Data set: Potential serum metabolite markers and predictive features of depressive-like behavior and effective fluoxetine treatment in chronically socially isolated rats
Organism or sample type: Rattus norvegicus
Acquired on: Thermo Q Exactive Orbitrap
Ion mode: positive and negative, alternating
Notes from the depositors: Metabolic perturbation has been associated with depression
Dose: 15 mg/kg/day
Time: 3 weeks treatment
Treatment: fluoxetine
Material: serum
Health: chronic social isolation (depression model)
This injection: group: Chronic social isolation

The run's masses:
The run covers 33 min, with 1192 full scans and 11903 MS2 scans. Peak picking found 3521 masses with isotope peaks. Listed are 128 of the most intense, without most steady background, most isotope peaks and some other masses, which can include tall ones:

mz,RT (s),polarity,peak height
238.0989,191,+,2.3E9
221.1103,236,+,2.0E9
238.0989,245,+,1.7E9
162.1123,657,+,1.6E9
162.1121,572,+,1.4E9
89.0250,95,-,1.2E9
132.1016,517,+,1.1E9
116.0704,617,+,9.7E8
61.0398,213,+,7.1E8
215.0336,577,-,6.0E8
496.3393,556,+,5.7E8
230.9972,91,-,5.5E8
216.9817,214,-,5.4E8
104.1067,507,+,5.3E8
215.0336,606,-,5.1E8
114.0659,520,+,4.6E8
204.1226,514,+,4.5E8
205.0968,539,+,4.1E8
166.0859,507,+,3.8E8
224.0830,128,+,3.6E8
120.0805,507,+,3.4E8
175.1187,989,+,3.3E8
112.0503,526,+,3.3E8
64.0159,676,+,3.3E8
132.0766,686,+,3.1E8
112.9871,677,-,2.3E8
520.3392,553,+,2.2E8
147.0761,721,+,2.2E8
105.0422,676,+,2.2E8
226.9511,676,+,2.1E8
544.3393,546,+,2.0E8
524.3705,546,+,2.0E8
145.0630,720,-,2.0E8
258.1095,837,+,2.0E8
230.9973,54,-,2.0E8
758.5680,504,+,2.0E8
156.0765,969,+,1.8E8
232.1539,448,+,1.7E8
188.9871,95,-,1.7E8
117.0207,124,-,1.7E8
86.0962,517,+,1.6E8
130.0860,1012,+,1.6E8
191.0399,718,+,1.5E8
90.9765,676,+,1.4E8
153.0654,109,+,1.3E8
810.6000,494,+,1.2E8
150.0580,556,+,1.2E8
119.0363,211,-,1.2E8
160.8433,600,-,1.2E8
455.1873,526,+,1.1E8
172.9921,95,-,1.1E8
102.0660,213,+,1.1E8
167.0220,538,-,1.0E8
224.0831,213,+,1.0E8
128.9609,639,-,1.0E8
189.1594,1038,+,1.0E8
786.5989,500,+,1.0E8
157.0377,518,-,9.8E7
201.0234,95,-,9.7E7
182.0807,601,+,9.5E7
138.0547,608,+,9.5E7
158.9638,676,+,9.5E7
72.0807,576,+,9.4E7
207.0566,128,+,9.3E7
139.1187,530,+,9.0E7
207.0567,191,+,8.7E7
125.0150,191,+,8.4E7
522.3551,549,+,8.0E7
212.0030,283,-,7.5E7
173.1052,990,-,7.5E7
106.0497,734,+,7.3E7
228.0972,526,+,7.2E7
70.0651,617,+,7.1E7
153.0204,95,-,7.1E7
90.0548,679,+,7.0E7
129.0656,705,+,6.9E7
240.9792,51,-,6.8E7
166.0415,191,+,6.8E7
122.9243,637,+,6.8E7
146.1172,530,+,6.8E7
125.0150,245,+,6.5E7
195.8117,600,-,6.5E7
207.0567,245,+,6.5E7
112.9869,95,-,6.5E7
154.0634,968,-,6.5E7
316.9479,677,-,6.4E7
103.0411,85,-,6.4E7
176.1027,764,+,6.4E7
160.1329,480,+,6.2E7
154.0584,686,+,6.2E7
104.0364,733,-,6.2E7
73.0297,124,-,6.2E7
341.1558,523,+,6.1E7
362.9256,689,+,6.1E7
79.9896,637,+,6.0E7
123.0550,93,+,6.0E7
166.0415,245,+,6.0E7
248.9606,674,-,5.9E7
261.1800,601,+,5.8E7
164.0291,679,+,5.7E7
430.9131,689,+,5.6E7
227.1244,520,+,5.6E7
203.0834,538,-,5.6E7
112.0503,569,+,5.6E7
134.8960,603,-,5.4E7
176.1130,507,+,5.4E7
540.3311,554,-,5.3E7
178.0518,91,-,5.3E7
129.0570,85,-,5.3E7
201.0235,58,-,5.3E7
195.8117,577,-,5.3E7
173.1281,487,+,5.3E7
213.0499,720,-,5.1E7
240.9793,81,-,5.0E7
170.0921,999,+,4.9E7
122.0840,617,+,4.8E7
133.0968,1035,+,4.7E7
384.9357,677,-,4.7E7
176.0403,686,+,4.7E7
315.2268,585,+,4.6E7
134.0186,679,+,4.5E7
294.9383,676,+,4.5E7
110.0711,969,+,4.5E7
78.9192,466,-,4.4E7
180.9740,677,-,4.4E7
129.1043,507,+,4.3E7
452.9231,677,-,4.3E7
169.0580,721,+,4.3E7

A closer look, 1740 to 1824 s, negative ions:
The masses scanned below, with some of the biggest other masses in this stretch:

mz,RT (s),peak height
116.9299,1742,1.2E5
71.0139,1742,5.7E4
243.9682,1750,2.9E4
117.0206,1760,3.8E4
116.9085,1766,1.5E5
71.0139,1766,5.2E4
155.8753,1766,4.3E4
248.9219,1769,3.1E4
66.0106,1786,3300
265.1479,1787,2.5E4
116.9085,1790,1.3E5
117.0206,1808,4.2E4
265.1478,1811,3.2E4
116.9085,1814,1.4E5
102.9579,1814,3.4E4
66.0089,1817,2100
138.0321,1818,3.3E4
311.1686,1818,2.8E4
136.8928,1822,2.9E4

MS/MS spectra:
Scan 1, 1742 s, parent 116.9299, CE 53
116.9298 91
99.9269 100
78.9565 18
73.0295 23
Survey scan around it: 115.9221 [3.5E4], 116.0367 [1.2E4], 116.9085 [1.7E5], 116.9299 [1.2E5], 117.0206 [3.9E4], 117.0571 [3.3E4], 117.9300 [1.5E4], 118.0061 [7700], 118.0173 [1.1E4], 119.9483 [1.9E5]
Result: Reads as inorganic or metal-containing ion. A better scan would help confirm this. The spectrum may be mixed.

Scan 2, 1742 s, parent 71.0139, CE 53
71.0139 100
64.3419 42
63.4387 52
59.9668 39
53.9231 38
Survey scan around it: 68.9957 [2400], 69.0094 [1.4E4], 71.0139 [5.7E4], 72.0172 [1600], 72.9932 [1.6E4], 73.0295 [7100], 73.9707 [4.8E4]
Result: Best ion formula, uncertain: C3H3O2-. Another ion of the same compound would help confirm this. Some main peaks are unassigned, so the spectrum may be mixed.

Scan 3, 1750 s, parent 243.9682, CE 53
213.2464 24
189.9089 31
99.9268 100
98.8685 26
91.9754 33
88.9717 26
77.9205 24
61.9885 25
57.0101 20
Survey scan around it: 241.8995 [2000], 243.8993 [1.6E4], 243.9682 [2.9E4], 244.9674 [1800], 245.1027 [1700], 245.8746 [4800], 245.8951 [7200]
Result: Reads as inorganic or metal-containing ion.

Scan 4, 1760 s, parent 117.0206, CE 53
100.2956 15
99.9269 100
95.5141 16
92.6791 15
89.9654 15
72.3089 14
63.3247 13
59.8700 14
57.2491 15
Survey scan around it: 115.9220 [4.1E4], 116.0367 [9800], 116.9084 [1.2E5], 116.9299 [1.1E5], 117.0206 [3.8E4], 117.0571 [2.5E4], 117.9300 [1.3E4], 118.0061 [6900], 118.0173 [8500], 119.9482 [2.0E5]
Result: Reads as inorganic or metal-containing ion. A better scan would help confirm this. The spectrum may be mixed.

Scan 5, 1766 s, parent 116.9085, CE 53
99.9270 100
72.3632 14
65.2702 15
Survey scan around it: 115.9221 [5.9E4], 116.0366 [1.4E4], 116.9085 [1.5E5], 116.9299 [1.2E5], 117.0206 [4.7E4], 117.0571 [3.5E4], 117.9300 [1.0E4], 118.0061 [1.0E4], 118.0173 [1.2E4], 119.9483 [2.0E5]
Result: Reads as inorganic or metal-containing ion. A better scan would help confirm this. The spectrum may be mixed.

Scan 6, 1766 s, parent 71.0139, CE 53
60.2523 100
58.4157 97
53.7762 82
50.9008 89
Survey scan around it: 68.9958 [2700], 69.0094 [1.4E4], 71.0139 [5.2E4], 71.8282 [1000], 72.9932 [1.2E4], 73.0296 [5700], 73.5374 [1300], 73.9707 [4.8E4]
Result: Best ion formula, uncertain: C3H3O2-. Another ion of the same compound would help confirm this. Some main peaks are unassigned, so the spectrum may be mixed.

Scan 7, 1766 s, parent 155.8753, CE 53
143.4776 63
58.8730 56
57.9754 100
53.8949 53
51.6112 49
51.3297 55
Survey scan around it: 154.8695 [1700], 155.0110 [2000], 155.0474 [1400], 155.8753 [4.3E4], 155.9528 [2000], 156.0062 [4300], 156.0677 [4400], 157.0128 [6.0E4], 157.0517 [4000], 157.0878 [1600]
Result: Reads as inorganic or metal-containing ion. A better scan would help confirm this.

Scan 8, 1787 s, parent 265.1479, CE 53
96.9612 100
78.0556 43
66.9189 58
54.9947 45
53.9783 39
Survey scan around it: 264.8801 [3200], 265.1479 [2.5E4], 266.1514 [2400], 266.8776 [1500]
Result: Best ion formula, uncertain: C12H25O4S-. A better scan would help confirm this. Some main peaks are unassigned, so the spectrum may be mixed.

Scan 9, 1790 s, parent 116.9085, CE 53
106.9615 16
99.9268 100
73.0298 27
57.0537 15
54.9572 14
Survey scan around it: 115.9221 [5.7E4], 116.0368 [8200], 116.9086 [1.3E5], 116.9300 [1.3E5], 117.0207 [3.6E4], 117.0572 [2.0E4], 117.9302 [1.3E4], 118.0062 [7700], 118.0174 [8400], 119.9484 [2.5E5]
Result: Reads as inorganic or metal-containing ion. The spectrum may be mixed.

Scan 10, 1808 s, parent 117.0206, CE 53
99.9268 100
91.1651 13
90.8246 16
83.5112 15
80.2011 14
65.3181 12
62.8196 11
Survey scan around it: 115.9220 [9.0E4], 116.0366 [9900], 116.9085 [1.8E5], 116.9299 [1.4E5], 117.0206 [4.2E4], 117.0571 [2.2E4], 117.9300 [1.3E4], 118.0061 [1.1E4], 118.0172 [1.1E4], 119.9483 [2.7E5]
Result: Reads as inorganic or metal-containing ion. A better scan would help confirm this. The spectrum may be mixed.

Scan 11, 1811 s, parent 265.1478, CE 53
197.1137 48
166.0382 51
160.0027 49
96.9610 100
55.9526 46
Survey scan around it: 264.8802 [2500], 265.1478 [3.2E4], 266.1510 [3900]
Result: Best ion formula, uncertain: C12H25O4S-. Some main peaks are unassigned, so the spectrum may be mixed.

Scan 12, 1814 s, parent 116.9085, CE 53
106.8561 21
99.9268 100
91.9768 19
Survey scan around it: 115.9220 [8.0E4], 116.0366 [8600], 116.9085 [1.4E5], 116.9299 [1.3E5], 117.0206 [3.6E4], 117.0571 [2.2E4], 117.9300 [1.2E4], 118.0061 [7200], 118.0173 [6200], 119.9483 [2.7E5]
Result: Reads as inorganic or metal-containing ion. A better scan would help confirm this. The spectrum may be mixed.

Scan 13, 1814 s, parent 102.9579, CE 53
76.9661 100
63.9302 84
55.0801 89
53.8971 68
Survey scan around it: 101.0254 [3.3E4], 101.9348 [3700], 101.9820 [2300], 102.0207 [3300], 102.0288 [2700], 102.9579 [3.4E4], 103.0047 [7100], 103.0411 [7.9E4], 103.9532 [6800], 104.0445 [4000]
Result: Reads as inorganic or metal-containing ion. The spectrum may be mixed.

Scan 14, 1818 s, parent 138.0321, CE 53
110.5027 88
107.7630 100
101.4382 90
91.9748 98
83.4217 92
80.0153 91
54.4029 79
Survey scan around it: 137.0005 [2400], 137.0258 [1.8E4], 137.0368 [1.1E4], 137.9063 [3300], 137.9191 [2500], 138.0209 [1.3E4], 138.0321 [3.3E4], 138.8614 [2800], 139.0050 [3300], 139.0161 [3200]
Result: Best ion formula, uncertain: C3H9NO3P-. A better scan would help confirm this. Some main peaks are unassigned, so the spectrum may be mixed.

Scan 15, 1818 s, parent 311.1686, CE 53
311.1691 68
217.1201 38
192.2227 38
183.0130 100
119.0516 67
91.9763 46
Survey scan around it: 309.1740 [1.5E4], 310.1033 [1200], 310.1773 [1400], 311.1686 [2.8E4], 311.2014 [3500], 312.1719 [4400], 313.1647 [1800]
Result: Ion C17H27O3S-, likely [M-H]- of C17H28O3S; structure open. A better scan would help confirm this.
Structure candidates for C17H28O3S [M-H]-, most likely first: 0.14 4-undecan-3-ylbenzenesulfonic acid, CCCCCCCCC(CC)c1ccc(S(=O)(=O)O)cc1; 0.06 C11-LAS, CCCCCCC(CCCC)c1ccc(S(=O)(=O)O)cc1; 0.04 4-undecan-6-ylbenzenesulfonic acid, CCCCCC(CCCCC)c1ccc(S(=O)(=O)O)cc1; 0.76 none of these

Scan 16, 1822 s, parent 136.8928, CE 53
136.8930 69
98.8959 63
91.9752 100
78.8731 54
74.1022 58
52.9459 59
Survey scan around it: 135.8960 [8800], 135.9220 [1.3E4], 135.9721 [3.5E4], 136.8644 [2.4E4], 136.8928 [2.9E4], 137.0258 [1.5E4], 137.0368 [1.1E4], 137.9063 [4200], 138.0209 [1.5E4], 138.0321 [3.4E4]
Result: Reads as inorganic or metal-containing ion. The spectrum may be mixed.

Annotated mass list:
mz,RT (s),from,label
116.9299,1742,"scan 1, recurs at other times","probably an inorganic or metal-containing ion (perhaps background, or a peak's tail)"
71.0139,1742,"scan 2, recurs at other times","tentatively C3H3O2- (the spectrum may be mixed) (perhaps background, or a peak's tail)"
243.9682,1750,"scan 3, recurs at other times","probably an inorganic or metal-containing ion (perhaps background, or a peak's tail)"
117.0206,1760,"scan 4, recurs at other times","probably an inorganic or metal-containing ion (perhaps background, or a peak's tail)"
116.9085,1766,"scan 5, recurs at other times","probably an inorganic or metal-containing ion (perhaps background, or a peak's tail)"
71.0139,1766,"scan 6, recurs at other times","tentatively C3H3O2- (the spectrum may be mixed) (perhaps background, or a peak's tail)"
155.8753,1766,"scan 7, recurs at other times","probably an inorganic or metal-containing ion (perhaps background, or a peak's tail)"
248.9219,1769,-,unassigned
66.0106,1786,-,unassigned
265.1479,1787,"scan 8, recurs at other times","tentatively C12H25O4S- (the spectrum may be mixed) (perhaps background, or a peak's tail)"
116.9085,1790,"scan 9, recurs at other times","probably an inorganic or metal-containing ion (perhaps background, or a peak's tail)"
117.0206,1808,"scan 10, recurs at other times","probably an inorganic or metal-containing ion (perhaps background, or a peak's tail)"
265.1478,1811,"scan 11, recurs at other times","tentatively C12H25O4S- (the spectrum may be mixed) (perhaps background, or a peak's tail)"
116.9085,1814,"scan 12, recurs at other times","probably an inorganic or metal-containing ion (perhaps background, or a peak's tail)"
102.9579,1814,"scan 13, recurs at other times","probably an inorganic or metal-containing ion (perhaps background, or a peak's tail)"
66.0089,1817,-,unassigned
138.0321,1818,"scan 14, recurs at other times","tentatively C3H9NO3P- (the spectrum may be mixed) (perhaps background, or a peak's tail)"
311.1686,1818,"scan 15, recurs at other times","probably C17H28O3S [M-H]- (perhaps background, or a peak's tail)"
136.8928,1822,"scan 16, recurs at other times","probably an inorganic or metal-containing ion (perhaps background, or a peak's tail)"